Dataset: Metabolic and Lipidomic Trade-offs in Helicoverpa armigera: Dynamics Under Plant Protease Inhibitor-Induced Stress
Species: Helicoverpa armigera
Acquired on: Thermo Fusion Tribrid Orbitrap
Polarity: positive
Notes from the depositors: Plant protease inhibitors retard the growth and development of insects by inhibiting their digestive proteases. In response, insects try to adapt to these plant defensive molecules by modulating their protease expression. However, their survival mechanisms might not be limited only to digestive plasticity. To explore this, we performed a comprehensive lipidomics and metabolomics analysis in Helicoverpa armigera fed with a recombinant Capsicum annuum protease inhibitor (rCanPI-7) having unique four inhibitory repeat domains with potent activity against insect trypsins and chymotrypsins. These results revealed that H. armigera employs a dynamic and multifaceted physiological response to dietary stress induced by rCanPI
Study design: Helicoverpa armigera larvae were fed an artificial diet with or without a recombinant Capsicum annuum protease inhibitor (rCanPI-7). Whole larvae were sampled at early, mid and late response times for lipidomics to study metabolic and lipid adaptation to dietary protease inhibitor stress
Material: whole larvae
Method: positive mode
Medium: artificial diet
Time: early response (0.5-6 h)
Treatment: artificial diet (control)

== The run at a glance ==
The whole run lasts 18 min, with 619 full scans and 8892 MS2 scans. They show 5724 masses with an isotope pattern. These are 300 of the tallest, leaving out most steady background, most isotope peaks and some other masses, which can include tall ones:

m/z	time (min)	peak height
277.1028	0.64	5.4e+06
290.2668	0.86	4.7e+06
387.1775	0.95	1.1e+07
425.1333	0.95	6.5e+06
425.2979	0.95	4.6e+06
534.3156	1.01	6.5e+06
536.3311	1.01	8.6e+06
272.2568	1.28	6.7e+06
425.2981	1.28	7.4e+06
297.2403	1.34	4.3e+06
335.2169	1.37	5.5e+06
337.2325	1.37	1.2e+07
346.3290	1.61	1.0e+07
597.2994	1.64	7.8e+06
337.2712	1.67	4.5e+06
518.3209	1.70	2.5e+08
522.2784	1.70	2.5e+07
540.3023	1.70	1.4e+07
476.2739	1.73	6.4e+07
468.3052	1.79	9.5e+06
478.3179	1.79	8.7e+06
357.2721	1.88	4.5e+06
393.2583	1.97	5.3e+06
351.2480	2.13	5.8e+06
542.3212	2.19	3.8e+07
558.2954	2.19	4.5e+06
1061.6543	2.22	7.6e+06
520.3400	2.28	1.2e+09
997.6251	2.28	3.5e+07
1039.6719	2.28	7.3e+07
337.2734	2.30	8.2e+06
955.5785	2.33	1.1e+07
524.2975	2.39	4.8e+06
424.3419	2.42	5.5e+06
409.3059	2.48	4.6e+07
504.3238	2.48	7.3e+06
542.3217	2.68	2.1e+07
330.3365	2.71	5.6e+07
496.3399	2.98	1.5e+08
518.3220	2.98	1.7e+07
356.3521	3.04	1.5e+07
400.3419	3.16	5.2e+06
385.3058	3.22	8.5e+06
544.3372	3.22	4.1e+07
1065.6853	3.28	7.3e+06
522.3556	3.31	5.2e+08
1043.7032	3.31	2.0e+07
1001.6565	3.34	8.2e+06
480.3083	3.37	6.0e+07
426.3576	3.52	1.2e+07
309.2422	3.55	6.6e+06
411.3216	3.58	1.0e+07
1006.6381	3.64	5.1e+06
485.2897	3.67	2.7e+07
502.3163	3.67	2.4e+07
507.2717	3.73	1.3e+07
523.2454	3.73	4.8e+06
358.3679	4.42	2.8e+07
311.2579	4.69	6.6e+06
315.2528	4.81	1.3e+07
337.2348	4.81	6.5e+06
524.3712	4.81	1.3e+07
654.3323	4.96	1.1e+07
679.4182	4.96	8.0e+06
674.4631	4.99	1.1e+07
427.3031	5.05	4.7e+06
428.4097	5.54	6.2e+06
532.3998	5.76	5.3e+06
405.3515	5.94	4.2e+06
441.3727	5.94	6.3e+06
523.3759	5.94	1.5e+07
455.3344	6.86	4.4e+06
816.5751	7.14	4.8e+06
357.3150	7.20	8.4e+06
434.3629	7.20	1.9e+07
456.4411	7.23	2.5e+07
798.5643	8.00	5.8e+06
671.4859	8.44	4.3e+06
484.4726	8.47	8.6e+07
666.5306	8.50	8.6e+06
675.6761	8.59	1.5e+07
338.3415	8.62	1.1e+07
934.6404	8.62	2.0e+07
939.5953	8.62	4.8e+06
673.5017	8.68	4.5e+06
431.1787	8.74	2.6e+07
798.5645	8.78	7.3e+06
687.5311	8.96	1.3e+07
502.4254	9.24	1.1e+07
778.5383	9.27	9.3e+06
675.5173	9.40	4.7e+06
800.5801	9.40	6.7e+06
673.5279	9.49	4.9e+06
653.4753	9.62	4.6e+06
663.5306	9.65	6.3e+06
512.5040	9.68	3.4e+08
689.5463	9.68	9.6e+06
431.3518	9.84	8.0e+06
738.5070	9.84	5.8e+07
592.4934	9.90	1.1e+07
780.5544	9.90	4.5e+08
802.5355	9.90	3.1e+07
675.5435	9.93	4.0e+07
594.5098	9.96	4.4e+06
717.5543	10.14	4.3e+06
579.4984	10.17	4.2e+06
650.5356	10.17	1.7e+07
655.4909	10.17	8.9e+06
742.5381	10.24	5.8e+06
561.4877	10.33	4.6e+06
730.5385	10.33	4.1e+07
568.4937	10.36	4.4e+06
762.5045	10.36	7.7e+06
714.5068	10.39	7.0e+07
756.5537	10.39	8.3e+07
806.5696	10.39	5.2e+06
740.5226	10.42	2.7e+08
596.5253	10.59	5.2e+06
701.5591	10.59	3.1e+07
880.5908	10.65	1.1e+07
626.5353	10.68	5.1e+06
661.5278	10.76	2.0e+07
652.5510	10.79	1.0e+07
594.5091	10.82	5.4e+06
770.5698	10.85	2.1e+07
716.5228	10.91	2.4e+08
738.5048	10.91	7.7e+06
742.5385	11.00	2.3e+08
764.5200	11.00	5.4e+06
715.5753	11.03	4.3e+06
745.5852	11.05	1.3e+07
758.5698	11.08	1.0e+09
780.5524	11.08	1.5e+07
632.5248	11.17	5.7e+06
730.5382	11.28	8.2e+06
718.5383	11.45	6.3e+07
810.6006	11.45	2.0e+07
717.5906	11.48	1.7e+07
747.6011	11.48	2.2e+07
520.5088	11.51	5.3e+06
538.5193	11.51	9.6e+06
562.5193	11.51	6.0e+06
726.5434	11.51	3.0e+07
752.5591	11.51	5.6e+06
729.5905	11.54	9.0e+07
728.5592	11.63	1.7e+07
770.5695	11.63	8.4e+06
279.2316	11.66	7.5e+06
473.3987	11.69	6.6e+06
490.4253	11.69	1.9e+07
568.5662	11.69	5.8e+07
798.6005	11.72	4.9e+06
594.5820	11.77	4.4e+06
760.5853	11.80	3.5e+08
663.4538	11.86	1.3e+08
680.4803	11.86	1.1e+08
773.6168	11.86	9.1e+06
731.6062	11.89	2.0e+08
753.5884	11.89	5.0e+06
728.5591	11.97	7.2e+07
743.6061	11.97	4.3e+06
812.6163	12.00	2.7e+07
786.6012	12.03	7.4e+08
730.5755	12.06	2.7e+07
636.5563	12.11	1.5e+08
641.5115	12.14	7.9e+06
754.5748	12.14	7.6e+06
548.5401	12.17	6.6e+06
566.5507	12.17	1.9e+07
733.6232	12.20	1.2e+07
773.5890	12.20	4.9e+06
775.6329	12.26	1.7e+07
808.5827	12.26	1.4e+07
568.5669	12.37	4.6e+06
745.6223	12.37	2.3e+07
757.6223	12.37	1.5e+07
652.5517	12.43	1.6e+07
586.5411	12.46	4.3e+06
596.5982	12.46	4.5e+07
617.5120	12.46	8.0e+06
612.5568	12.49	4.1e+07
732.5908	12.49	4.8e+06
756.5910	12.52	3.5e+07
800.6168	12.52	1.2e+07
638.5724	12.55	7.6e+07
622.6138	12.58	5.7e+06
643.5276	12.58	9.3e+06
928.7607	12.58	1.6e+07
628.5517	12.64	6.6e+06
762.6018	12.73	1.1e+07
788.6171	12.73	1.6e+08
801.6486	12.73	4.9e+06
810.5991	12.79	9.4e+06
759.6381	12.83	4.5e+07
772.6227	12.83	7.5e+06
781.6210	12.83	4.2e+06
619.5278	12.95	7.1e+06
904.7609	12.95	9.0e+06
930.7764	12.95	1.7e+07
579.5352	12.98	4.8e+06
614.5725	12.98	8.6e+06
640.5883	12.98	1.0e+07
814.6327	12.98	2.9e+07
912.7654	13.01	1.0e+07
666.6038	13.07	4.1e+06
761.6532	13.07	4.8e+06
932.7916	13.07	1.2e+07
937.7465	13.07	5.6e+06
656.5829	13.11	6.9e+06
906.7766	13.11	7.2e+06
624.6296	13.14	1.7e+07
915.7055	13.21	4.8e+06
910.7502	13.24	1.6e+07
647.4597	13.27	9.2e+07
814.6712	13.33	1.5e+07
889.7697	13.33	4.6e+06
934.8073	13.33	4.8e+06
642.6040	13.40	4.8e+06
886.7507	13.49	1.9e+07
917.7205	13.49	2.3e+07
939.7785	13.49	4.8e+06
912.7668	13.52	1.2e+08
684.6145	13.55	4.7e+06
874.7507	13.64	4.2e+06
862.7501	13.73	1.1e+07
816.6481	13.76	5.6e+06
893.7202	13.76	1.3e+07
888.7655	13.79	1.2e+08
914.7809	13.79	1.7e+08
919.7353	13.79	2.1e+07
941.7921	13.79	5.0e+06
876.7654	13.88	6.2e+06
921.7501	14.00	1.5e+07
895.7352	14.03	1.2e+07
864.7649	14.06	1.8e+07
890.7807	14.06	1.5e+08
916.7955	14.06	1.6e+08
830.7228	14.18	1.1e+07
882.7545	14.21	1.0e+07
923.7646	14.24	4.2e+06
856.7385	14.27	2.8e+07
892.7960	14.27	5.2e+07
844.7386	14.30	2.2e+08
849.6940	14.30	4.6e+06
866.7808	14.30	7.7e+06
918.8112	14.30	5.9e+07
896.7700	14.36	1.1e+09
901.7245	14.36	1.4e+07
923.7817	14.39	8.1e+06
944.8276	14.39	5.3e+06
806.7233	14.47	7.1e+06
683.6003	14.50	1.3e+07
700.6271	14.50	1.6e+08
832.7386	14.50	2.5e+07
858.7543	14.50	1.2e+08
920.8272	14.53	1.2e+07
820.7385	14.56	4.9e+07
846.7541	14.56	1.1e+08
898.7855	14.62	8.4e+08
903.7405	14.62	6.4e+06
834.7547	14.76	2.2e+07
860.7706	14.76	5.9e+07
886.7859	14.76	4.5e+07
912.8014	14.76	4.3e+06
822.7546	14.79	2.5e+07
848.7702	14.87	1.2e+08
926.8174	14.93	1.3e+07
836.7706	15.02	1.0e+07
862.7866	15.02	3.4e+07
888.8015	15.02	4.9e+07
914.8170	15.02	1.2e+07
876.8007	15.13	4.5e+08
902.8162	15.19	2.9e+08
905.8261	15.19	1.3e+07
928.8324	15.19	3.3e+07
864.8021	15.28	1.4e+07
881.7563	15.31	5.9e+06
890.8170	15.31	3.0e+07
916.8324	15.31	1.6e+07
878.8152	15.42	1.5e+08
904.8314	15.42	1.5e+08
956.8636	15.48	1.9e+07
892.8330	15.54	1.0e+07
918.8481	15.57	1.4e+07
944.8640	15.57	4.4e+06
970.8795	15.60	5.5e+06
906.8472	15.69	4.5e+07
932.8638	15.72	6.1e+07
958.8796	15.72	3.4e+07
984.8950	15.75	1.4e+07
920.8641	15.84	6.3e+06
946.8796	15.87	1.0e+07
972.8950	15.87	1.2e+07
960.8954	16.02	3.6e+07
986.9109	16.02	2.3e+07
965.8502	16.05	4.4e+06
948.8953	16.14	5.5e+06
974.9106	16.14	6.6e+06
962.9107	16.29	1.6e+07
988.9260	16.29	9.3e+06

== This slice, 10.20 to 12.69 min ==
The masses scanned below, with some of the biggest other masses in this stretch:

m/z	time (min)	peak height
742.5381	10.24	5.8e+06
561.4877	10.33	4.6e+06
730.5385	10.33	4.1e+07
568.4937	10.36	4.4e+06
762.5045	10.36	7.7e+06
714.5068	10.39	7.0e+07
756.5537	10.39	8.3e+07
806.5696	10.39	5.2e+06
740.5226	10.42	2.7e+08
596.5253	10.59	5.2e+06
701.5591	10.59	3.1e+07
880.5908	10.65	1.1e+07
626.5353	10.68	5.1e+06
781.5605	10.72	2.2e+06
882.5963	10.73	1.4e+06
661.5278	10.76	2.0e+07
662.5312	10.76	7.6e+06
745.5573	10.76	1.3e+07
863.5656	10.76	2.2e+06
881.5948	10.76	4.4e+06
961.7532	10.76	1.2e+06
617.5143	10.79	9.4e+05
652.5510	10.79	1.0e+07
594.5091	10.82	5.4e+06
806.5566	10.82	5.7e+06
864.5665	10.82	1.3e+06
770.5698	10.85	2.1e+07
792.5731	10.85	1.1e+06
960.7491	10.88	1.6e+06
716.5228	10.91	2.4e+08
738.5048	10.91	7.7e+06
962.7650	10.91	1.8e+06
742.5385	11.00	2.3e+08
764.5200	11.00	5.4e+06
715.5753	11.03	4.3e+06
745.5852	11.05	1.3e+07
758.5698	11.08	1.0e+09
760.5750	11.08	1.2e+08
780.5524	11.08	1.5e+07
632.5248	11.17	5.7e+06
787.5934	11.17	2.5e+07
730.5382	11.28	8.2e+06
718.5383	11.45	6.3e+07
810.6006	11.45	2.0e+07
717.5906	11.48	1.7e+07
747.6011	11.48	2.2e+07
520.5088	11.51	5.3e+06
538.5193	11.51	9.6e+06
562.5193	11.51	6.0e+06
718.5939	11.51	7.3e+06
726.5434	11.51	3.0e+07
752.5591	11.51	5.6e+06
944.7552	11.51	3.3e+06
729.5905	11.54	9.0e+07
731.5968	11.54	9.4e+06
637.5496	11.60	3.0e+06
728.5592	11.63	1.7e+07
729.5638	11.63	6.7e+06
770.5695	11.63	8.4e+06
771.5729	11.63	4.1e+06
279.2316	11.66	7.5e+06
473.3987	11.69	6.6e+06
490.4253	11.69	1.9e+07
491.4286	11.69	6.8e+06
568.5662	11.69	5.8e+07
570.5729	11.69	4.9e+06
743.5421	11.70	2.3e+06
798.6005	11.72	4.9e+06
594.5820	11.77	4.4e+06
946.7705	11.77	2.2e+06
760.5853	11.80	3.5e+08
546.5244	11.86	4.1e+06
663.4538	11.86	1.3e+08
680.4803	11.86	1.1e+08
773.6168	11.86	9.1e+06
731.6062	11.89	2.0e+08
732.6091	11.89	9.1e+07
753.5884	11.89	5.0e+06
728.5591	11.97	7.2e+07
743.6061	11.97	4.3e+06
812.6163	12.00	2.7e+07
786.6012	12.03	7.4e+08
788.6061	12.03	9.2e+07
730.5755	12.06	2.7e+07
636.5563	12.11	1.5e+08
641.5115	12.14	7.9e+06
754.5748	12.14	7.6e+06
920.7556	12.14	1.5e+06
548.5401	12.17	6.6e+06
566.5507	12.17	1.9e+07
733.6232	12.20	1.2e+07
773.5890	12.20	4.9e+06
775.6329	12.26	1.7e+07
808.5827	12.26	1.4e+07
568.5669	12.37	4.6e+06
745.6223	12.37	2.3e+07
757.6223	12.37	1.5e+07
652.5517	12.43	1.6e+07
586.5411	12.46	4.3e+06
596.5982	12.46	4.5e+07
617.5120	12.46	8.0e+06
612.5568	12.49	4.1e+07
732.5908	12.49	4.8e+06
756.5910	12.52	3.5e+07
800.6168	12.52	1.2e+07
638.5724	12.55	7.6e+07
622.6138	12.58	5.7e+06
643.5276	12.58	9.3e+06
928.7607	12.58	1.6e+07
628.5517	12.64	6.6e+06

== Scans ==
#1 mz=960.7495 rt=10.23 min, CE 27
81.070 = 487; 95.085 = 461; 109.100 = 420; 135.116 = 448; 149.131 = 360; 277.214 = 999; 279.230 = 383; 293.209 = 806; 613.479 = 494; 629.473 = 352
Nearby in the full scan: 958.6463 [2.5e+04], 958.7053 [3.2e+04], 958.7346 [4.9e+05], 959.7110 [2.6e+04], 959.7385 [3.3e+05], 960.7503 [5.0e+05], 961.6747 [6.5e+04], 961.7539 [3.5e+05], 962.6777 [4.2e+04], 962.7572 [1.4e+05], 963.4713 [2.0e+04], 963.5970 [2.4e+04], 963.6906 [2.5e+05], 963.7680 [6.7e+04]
Low-mass fragments fit 149.131 C11H17+, 135.116 C10H15+, 109.100 C8H13+, 95.085 C7H11+, 81.070 C6H9+.

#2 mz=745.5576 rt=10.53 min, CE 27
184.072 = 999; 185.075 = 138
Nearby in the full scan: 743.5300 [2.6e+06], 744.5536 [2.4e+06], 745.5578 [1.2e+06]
Best ion formula, uncertain: C41H79NO8P+.

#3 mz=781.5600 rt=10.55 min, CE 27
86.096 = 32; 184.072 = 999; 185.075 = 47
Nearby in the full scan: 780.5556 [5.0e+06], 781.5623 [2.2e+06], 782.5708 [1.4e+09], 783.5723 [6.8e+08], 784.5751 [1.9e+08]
A weak lead: PC 36:5, C44H78NO8P, [M+H]+. The selected precursor is its M+1 isotope peak.

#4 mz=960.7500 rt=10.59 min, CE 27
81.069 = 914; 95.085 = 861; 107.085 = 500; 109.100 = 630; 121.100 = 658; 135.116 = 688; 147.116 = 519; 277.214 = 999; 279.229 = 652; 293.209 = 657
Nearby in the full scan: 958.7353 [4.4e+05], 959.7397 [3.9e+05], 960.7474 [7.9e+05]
Best ion formula, uncertain: C57H102NO10+.
Peak assignments:
  81.069 = C6H9+
  95.085 = C7H11+
  107.085 = C8H11+
  109.100 = C8H13+
  121.100 = C9H13+
  135.116 = C10H15+
  147.116 = C11H15+
  277.214 = C18H29O2+
  279.229 = C18H31O2+
  293.209 = C18H29O3+

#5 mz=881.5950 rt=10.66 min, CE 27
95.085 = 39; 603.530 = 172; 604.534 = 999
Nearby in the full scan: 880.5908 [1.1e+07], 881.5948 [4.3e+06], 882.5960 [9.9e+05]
The ion is C45H87NO13P+. The selected precursor is its M+1 isotope peak.

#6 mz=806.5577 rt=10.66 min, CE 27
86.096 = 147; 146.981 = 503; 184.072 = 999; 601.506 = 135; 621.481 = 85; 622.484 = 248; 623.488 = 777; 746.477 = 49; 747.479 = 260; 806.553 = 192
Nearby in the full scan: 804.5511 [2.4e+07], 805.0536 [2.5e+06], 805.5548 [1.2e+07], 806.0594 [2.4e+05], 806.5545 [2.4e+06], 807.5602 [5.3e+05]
Best ion formula, uncertain: C44H80NNaO8P+. The selected precursor is its M+2 isotope peak.

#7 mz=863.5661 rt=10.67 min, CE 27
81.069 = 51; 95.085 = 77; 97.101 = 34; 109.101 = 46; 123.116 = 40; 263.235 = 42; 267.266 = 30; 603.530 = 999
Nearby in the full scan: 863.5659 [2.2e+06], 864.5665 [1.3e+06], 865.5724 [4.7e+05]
Likely formula C45H83O13P ([M+H]+, ion C45H84O13P+).
Peak assignments:
  81.069 = C6H9+
  95.085 = C7H11+
  109.101 = C8H13+
  123.116 = C9H15+
  263.235 = C18H31O+
  603.530 = C39H71O4+

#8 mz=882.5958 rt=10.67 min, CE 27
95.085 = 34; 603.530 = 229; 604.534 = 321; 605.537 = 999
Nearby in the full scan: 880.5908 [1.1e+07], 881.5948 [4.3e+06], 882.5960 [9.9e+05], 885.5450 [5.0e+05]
A weak lead: PI 36:2, C45H83O13P, [M+NH4]+. The selected precursor is its M+2 isotope peak.

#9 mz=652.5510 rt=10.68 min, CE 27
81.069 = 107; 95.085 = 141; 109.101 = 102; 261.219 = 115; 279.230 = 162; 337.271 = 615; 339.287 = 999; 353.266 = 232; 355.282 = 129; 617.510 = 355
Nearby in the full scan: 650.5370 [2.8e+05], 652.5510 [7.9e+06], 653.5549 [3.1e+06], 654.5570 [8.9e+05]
Best ion formula, uncertain: C39H74NO6+.
Peak assignments:
  81.069 = C6H9+
  95.085 = C7H11+
  109.101 = C8H13+
  261.219 = C18H29O+
  279.230 = C18H31O2+
  337.271 = C21H37O3+
  339.287 = C21H39O3+
  353.266 = C21H37O4+
  355.282 = C21H39O4+
  617.510 = C39H69O5+ (H2O + NH3 lost)

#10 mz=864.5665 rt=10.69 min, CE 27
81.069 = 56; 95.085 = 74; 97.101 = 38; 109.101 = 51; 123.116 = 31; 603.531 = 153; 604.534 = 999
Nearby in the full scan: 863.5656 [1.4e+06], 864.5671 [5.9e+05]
The ion is C45H84O13P+. The selected precursor is its M+1 isotope peak.

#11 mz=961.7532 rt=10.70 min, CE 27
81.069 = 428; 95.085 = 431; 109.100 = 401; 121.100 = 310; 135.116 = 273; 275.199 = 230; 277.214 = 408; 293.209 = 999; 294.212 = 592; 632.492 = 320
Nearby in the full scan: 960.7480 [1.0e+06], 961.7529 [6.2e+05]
Best ion formula, uncertain: C57H102NO10+.

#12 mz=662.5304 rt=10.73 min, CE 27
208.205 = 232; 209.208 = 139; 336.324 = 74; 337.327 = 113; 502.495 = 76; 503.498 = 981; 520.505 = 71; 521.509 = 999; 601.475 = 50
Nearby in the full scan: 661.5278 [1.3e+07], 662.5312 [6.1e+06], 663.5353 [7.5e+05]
The ion is C36H74N2O6P+. The selected precursor is its M+1 isotope peak.

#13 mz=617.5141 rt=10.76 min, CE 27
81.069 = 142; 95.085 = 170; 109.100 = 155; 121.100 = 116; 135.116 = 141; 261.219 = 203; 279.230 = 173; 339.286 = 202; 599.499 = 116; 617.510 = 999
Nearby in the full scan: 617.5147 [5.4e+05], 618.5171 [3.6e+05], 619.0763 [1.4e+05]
Best ion formula, uncertain: C39H69O5+.
Peak assignments:
  81.069 = C6H9+
  95.085 = C7H11+
  109.100 = C8H13+
  121.100 = C9H13+
  135.116 = C10H15+
  261.219 = C18H29O+
  279.230 = C18H31O2+
  339.286 = C21H39O3+
  599.499 = C39H67O4+ (H2O lost)
  617.510 = precursor

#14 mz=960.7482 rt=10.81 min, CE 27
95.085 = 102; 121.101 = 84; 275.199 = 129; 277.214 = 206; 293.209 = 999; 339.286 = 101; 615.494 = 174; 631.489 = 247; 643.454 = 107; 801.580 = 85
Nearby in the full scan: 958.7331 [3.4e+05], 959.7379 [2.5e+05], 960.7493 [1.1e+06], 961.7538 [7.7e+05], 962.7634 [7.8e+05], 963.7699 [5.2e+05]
Best ion formula, uncertain: C57H102NO10+.
Peak assignments:
  95.085 = C7H11+
  121.101 = C9H13+
  275.199 = C18H27O2+
  277.214 = C18H29O2+
  293.209 = C18H29O3+
  339.286 = C21H39O3+
  615.494 = C39H67O5+
  631.489 = C39H67O6+
  643.454 = C39H63O7+
  801.580 = C48H81O9+

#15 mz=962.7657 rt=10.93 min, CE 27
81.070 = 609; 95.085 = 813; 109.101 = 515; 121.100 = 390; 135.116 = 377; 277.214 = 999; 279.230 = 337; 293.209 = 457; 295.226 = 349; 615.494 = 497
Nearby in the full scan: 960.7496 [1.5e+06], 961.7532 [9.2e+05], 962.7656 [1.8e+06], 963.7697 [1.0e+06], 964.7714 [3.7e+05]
Low-mass fragments fit 135.116 C10H15+, 121.100 C9H13+, 109.101 C8H13+, 95.085 C7H11+, 81.070 C6H9+.

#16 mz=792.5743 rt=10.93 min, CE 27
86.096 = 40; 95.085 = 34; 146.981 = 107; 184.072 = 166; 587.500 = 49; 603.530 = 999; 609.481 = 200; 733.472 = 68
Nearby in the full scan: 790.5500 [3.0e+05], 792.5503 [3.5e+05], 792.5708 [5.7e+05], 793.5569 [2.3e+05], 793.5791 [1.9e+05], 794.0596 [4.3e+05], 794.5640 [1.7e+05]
Best ion formula, uncertain: C42H83NO10P+. This spectrum alone may not be enough to confirm it.
Peak assignments:
  184.072 = C5H15NO4P+
  603.530 = C39H71O4+
  609.481 = C33H70O7P+

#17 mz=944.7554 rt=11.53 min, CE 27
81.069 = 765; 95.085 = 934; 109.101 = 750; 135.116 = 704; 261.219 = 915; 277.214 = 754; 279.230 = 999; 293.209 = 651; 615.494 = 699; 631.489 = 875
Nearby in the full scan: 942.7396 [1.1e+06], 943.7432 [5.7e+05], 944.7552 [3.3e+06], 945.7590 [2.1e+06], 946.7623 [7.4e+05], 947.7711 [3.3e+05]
Low-mass fragments fit 135.116 C10H15+, 109.101 C8H13+, 95.085 C7H11+, 81.069 C6H9+.

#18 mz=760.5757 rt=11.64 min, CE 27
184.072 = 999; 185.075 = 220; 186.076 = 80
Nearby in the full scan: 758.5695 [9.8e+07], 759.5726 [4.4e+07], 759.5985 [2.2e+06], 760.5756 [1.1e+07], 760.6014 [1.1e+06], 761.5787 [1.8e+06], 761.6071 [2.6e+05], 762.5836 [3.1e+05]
Lipid PC 34:2 (C42H80NO8P, [M+H]+); chains and positions are not fixed. The selected precursor is its M+2 isotope peak.

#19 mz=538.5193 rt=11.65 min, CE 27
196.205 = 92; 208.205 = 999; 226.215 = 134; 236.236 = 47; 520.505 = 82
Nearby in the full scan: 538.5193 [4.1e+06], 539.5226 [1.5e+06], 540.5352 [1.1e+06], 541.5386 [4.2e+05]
A weak lead: Cer 34:1;O2, C34H67NO3, [M+H]+.
Peak assignments:
  196.205 = C13H26N+
  208.205 = C14H26N+
  226.215 = C14H28NO+
  236.236 = C16H30N+
  520.505 = C34H66NO2+ (H2O lost)

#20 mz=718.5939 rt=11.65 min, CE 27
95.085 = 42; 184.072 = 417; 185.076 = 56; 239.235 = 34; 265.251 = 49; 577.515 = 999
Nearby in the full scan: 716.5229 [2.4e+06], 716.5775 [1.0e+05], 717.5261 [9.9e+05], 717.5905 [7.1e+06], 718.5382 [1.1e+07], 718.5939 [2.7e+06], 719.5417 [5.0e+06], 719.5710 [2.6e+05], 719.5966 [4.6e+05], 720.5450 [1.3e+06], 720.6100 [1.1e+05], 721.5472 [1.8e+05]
The ion is C40H82N2O6P+. The selected precursor is its M+1 isotope peak. The spectrum may be mixed.

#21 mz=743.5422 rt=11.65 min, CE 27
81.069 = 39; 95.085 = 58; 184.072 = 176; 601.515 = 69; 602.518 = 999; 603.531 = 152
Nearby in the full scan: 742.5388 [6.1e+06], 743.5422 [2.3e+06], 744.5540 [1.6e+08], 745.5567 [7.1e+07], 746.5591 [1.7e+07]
The ion is C41H77NO8P+. The selected precursor is its M+1 isotope peak.

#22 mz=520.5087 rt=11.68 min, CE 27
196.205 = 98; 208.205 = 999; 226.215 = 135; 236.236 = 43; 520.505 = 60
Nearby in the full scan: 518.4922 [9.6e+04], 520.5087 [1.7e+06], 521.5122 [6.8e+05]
Appears at about the same time as scan 19, and the two masses fit one molecule, C34H67NO3, as [M+H]+ there and [M+H-H2O]+ here. Likely the lipid Cer 34:1;O2 (C34H67NO3, [M+H-H2O]+).
Peak assignments:
  196.205 = C13H26N+
  208.205 = C14H26N+
  226.215 = C14H28NO+
  236.236 = C16H30N+
  520.505 = precursor

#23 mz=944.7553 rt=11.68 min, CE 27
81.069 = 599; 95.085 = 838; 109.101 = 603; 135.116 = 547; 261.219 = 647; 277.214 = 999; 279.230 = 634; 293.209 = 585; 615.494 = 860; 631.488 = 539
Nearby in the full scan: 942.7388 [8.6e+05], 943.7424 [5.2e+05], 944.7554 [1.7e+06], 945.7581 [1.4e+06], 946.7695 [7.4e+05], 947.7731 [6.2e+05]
Best ion formula, uncertain: C57H102NO9+.
Peak assignments:
  81.069 = C6H9+
  95.085 = C7H11+
  109.101 = C8H13+
  135.116 = C10H15+
  261.219 = C18H29O+
  277.214 = C18H29O2+
  279.230 = C18H31O2+
  293.209 = C18H29O3+
  615.494 = C39H67O5+
  631.488 = C39H67O6+

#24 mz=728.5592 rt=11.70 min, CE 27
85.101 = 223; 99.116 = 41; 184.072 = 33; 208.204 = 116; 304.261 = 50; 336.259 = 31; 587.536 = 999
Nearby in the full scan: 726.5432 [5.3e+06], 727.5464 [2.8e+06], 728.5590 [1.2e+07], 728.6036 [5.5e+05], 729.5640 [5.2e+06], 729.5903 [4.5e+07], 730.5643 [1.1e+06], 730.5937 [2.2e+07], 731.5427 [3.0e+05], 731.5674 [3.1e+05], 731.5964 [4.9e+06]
A weak lead: PE O-36:3, C41H78NO7P, [M+H]+.
Peak assignments:
  85.101 = C6H13+
  99.116 = C7H15+
  208.204 = C14H26N+
  304.261 = C20H34NO+
  587.536 = C39H71O3+

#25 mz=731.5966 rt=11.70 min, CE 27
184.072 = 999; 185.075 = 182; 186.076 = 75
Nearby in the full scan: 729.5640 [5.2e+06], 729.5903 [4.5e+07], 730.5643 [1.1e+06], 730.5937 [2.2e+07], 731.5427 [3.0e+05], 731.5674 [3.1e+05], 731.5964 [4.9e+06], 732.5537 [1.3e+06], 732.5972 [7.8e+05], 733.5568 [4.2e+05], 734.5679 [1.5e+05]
Likely the lipid SM 36:2;O2 (C41H81N2O6P, [M+H]+). The selected precursor is its M+2 isotope peak.

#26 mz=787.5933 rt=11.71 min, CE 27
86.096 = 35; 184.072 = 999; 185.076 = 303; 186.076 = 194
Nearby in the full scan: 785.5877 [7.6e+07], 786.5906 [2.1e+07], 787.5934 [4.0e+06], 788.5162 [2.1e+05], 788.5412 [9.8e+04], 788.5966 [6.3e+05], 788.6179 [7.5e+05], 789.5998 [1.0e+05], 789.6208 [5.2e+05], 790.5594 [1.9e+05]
A weak lead: PE 38:3, C43H80NO8P, [M+NH4]+. Another ion of the same compound would help confirm this.
Peak assignments:
  184.072 = C5H15NO4P+

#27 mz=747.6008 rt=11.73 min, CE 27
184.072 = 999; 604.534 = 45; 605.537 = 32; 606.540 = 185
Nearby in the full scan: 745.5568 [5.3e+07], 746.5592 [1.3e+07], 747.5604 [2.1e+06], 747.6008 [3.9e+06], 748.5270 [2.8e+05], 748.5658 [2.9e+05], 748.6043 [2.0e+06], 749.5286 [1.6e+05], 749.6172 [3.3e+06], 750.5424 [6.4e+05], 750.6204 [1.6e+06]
Tentative formulas, best first: C41H84N2O7P+, score 0.89. Top candidate: [M+H]+ of C41H83N2O7P. If C41H84N2O7P+: fragments: 606.540 C38H72NO4+, 184.072 C5H15NO4P+.

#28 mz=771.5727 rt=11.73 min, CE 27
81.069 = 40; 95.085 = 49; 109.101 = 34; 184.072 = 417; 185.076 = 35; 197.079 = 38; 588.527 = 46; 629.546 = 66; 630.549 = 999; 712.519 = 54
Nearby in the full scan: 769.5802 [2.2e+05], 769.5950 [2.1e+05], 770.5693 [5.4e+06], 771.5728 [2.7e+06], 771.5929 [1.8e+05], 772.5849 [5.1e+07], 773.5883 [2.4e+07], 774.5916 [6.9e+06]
The ion is C43H81NO8P+. The selected precursor is its M+1 isotope peak.

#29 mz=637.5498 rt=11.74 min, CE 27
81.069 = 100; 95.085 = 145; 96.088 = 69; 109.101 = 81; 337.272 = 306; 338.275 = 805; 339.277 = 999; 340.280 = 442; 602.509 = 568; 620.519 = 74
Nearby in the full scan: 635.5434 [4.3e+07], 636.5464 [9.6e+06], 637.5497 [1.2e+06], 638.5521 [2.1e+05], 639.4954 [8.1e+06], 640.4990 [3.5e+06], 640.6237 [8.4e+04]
Precursor loses H2O + NH3 to 602.509. Low-mass fragments fit 109.101 C8H13+, 95.085 C7H11+, 81.069 C6H9+.

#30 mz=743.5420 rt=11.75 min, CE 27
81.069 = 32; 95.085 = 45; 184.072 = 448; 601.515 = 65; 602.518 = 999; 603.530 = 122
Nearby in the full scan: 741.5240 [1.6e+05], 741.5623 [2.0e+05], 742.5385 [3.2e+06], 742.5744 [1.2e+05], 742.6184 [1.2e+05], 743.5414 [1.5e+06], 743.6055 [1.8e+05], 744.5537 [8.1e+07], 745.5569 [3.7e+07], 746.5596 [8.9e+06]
Best ion formula, uncertain: C41H77NO8P+. The selected precursor is its M+1 isotope peak.

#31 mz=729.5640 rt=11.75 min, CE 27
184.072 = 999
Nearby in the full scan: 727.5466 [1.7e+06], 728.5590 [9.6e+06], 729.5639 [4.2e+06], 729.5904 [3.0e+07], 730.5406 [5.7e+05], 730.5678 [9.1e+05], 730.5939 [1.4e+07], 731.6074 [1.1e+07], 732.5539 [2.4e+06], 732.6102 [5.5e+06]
Best ion formula, uncertain: C41H79NO7P+. The selected precursor is its M+1 isotope peak. The spectrum may be mixed.

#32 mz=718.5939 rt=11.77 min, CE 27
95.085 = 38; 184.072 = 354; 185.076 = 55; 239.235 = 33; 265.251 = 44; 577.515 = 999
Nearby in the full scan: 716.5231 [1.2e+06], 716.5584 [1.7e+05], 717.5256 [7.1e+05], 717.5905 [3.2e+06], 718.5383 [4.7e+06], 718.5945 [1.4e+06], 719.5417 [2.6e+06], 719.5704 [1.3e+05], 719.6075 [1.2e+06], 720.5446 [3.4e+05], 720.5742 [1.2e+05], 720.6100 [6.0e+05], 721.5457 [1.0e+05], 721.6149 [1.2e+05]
The ion is C40H82N2O6P+. The selected precursor is its M+1 isotope peak. The spectrum may be mixed.

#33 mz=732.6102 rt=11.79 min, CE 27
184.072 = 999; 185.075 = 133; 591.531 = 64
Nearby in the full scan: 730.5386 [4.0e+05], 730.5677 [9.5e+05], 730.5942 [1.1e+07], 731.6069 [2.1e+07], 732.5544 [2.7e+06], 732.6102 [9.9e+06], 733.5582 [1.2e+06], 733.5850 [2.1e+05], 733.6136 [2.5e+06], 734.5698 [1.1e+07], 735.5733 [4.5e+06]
The ion is C41H84N2O6P+. The selected precursor is its M+1 isotope peak.

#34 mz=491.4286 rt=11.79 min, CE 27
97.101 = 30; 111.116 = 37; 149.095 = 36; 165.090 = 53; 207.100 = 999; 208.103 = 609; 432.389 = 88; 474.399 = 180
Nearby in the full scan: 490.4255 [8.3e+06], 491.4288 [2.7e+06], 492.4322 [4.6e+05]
alpha-TOCHOPHERYL ACETATE, CC(=O)Oc1c(C)c(C)c2c(c1C)CCC(C)(CCCC(C)CCCC(C)CCCC(C)C)O2 or a close isomer (C31H52O3, [M+NH4]+). The selected precursor is its M+1 isotope peak.

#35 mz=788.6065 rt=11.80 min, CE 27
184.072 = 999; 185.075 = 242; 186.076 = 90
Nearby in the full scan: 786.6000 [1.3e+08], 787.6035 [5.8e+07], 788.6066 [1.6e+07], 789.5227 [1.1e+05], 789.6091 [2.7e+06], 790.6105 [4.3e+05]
The ion is C44H85NO8P+. The selected precursor is its M+2 isotope peak.

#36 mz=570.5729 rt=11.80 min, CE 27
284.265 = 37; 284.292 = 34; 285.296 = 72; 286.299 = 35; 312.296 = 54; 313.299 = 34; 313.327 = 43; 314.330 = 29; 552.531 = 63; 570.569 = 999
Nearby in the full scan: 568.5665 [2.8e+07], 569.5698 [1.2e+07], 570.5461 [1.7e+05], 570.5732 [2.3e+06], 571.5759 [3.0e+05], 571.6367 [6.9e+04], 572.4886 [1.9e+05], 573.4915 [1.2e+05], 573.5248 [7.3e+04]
Best ion formula, uncertain: C36H74NO3+. The selected precursor is its M+2 isotope peak.

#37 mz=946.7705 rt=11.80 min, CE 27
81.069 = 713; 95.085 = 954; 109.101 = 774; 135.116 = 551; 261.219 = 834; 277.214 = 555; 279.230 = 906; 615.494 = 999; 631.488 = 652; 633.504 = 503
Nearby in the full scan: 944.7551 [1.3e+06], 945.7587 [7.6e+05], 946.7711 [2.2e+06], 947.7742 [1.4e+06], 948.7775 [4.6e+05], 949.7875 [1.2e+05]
Best ion formula, uncertain: C57H104NO9+.
Peak assignments:
  81.069 = C6H9+
  95.085 = C7H11+
  109.101 = C8H13+
  135.116 = C10H15+
  261.219 = C18H29O+
  277.214 = C18H29O2+
  279.230 = C18H31O2+
  615.494 = C39H67O5+
  631.488 = C39H67O6+
  633.504 = C39H69O6+

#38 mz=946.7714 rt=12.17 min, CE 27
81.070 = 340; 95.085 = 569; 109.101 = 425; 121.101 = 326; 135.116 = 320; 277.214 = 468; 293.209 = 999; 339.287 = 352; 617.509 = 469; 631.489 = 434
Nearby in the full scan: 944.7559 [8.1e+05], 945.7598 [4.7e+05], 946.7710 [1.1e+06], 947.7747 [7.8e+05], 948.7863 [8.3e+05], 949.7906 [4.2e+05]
Best ion formula, uncertain: C57H104NO9+.
Peak assignments:
  81.070 = C6H9+
  95.085 = C7H11+
  109.101 = C8H13+
  121.101 = C9H13+
  135.116 = C10H15+
  277.214 = C18H29O2+
  293.209 = C18H29O3+
  339.287 = C21H39O3+
  617.509 = C39H69O5+
  631.489 = C39H67O6+

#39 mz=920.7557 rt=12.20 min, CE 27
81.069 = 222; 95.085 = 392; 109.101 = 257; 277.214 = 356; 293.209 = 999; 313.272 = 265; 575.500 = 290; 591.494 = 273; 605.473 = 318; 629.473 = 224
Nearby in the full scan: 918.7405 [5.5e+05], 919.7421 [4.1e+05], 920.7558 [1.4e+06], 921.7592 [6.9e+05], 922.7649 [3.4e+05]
Low-mass fragments fit 109.101 C8H13+, 95.085 C7H11+, 81.069 C6H9+.

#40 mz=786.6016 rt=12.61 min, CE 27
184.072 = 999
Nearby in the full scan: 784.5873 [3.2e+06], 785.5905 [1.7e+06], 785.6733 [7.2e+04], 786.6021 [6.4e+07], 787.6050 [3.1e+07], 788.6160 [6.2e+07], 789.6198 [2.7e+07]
The ion is C44H85NO8P+.
Peak assignments:
  184.072 = C5H15NO4P+

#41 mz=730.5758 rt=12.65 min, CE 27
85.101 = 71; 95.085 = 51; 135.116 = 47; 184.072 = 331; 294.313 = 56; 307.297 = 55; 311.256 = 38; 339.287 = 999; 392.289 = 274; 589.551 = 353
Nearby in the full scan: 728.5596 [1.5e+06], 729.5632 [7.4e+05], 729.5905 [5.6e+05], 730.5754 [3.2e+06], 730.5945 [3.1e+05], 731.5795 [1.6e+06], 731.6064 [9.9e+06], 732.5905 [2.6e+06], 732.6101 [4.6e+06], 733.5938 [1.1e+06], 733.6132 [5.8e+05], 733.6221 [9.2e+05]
The ion is C41H81NO7P+.
Peak assignments:
  85.101 = C6H13+
  95.085 = C7H11+
  135.116 = C10H15+
  184.072 = C5H15NO4P+
  294.313 = C20H40N+
  307.297 = C21H39O+
  339.287 = C21H39O3+
  392.289 = C20H43NO4P+
  589.551 = C39H73O3+

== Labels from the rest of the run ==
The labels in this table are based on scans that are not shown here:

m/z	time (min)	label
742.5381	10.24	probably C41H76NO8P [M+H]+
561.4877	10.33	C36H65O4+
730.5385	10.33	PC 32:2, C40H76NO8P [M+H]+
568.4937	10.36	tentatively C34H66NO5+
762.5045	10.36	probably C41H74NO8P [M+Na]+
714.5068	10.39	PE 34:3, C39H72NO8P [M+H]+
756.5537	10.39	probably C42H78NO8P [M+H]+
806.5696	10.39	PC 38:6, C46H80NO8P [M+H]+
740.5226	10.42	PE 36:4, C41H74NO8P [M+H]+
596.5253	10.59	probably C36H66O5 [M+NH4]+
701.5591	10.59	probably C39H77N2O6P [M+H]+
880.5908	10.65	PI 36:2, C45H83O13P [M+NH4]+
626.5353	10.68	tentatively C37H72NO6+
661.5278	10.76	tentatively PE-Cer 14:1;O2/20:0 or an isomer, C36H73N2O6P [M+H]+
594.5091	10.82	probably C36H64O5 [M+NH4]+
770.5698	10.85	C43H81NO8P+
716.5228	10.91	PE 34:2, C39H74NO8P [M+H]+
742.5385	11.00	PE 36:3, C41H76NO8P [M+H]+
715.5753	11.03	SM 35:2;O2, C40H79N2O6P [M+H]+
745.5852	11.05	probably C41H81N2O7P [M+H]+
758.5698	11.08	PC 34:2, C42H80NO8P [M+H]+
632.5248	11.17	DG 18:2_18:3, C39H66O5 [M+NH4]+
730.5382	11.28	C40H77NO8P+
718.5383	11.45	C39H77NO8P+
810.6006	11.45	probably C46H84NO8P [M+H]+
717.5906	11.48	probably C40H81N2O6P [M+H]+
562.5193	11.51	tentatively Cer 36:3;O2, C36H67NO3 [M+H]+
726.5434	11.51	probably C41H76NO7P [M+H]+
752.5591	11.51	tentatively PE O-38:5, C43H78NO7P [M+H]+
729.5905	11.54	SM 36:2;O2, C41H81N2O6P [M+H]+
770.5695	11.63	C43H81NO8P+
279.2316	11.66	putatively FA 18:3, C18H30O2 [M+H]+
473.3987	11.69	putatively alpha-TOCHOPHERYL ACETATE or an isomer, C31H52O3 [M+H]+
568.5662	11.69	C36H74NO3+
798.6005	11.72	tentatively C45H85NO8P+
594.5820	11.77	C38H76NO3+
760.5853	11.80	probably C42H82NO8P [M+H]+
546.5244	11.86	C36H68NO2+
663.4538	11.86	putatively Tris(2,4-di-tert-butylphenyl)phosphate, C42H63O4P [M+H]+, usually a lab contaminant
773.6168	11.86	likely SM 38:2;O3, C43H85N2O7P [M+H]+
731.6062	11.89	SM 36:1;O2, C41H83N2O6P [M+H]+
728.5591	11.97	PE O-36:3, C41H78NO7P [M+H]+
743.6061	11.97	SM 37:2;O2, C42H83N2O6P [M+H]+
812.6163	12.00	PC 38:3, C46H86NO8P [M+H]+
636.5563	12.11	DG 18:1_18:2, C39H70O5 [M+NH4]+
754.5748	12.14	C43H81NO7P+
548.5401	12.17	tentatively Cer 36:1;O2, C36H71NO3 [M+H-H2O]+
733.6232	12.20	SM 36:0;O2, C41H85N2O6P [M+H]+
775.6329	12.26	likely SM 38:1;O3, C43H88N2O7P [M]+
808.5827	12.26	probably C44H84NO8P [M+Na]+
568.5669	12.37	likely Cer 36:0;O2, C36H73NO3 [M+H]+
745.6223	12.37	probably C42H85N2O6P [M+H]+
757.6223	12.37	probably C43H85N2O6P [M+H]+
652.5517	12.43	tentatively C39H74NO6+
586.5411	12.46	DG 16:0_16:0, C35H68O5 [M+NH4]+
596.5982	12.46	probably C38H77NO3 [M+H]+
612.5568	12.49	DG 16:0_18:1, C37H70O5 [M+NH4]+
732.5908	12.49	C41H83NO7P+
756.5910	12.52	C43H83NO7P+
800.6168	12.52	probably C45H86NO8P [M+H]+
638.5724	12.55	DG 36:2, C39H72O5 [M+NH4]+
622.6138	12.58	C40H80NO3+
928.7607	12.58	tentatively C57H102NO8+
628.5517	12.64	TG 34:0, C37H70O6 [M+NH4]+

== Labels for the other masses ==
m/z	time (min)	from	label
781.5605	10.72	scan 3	perhaps an isotope peak of C44H79NO8P+
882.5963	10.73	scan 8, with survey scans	probably an isotope peak of 880.5908
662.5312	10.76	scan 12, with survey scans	probably an isotope peak of 661.5278
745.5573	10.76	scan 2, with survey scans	probably an isotope peak of 744.5538
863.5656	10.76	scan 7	probably C45H83O13P [M+H]+
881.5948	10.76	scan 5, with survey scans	probably an isotope peak of 880.5908
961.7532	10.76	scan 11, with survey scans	probably an isotope peak of 960.7491
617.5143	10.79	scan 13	tentatively C39H69O5+
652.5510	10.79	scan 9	tentatively C39H74NO6+
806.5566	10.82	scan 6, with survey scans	probably an isotope peak of 804.5512
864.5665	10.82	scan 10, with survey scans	probably an isotope peak of 863.5656
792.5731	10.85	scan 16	tentatively C42H83NO10P+
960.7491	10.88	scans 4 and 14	tentatively C57H102NO10+
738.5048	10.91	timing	probably [M+Na]+ of the molecule that gives 716.5228 (PE 34:2)
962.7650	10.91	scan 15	no label
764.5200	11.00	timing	probably [M+Na]+ of the molecule that gives 742.5385 (PE 36:3)
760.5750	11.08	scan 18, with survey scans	probably an isotope peak of 758.5698
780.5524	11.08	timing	probably [M+Na]+ of the molecule that gives 758.5698 (PC 34:2)
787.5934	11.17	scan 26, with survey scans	probably an isotope peak of 784.5855, and not the ion that its scan alone suggests
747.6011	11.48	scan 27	no label
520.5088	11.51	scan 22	likely Cer 34:1;O2, C34H67NO3 [M+H-H2O]+
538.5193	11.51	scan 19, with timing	probably [M+H]+ of the molecule that gives 520.5088 (likely Cer 34:1;O2)
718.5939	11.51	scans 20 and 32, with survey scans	probably an isotope peak of 717.5906
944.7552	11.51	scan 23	tentatively C57H102NO9+
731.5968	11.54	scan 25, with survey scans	probably an isotope peak of 729.5905
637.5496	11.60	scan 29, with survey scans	probably an isotope peak of 634.5406
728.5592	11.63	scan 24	tentatively PE O-36:3, C41H78NO7P [M+H]+
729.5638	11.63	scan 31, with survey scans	probably an isotope peak of 728.5592
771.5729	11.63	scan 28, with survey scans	probably an isotope peak of 770.5695
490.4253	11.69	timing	probably [M+NH4]+ of the molecule that gives 473.3987 (putatively alpha-TOCHOPHERYL ACETATE or an isomer)
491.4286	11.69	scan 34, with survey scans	probably an isotope peak of 490.4253
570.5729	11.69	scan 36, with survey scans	probably an isotope peak of 568.5662
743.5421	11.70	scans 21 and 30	perhaps an isotope peak of C41H77NO8P+
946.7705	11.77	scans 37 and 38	tentatively C57H104NO9+
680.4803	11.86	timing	probably [M+NH4]+ of the molecule that gives 663.4538 (putatively Tris(2,4-di-tert-butylphenyl)phosphate), usually a lab contaminant
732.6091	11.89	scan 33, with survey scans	probably an isotope peak of 731.6062
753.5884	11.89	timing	probably [M+Na]+ of the molecule that gives 731.6062 (SM 36:1;O2)
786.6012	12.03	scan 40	C44H85NO8P+
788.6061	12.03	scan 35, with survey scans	probably an isotope peak of 786.6012
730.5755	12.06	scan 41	C41H81NO7P+
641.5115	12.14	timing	probably [M+Na]+ of the molecule that gives 636.5563 (DG 18:1_18:2)
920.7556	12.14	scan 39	no label
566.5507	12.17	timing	probably [M+H]+ of the molecule that gives 548.5401 (tentatively Cer 36:1;O2)
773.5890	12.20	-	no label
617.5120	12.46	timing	probably [M+Na]+ of the molecule that gives 612.5568 (DG 16:0_18:1)
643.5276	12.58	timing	probably [M+Na]+ of the molecule that gives 638.5724 (DG 36:2)

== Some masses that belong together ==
- At 10.91 min, 2 masses probably come from one molecule, PE 34:2 (C39H74NO8P): 716.5228 [M+H]+ and 738.5048 [M+Na]+.
- At 11.00 min, 2 masses probably come from one molecule, PE 36:3 (C41H76NO8P): 742.5385 [M+H]+ and 764.5200 [M+Na]+.
- At 11.08 min, 2 masses probably come from one molecule, PC 34:2 (C42H80NO8P): 758.5698 [M+H]+ and 780.5524 [M+Na]+.
- At 11.51 min, 2 masses probably come from one molecule, likely Cer 34:1;O2 (C34H67NO3): 520.5088 [M+H-H2O]+ and 538.5193 [M+H]+.
- At 11.69 min, 2 masses probably come from one molecule, putatively alpha-TOCHOPHERYL ACETATE or an isomer (C31H52O3): 473.3987 [M+H]+ and 490.4253 [M+NH4]+.
- At 11.86 min, 2 masses probably come from one molecule, putatively Tris(2,4-di-tert-butylphenyl)phosphate (C42H63O4P), usually a lab contaminant: 663.4538 [M+H]+ and 680.4803 [M+NH4]+.
- At 11.89 min, 2 masses probably come from one molecule, SM 36:1;O2 (C41H83N2O6P): 731.6062 [M+H]+ and 753.5884 [M+Na]+.
- At 12.11 min, 2 masses probably come from one molecule, DG 18:1_18:2 (C39H70O5): 636.5563 [M+NH4]+ and 641.5115 [M+Na]+.
- At 12.17 min, 2 masses probably come from one molecule, tentatively Cer 36:1;O2 (C36H71NO3): 548.5401 [M+H-H2O]+ and 566.5507 [M+H]+.
- At 12.49 min, 2 masses probably come from one molecule, DG 16:0_18:1 (C37H70O5): 612.5568 [M+NH4]+ and 617.5120 [M+Na]+.
- At 12.55 min, 2 masses probably come from one molecule, DG 36:2 (C39H72O5): 638.5724 [M+NH4]+ and 643.5276 [M+Na]+.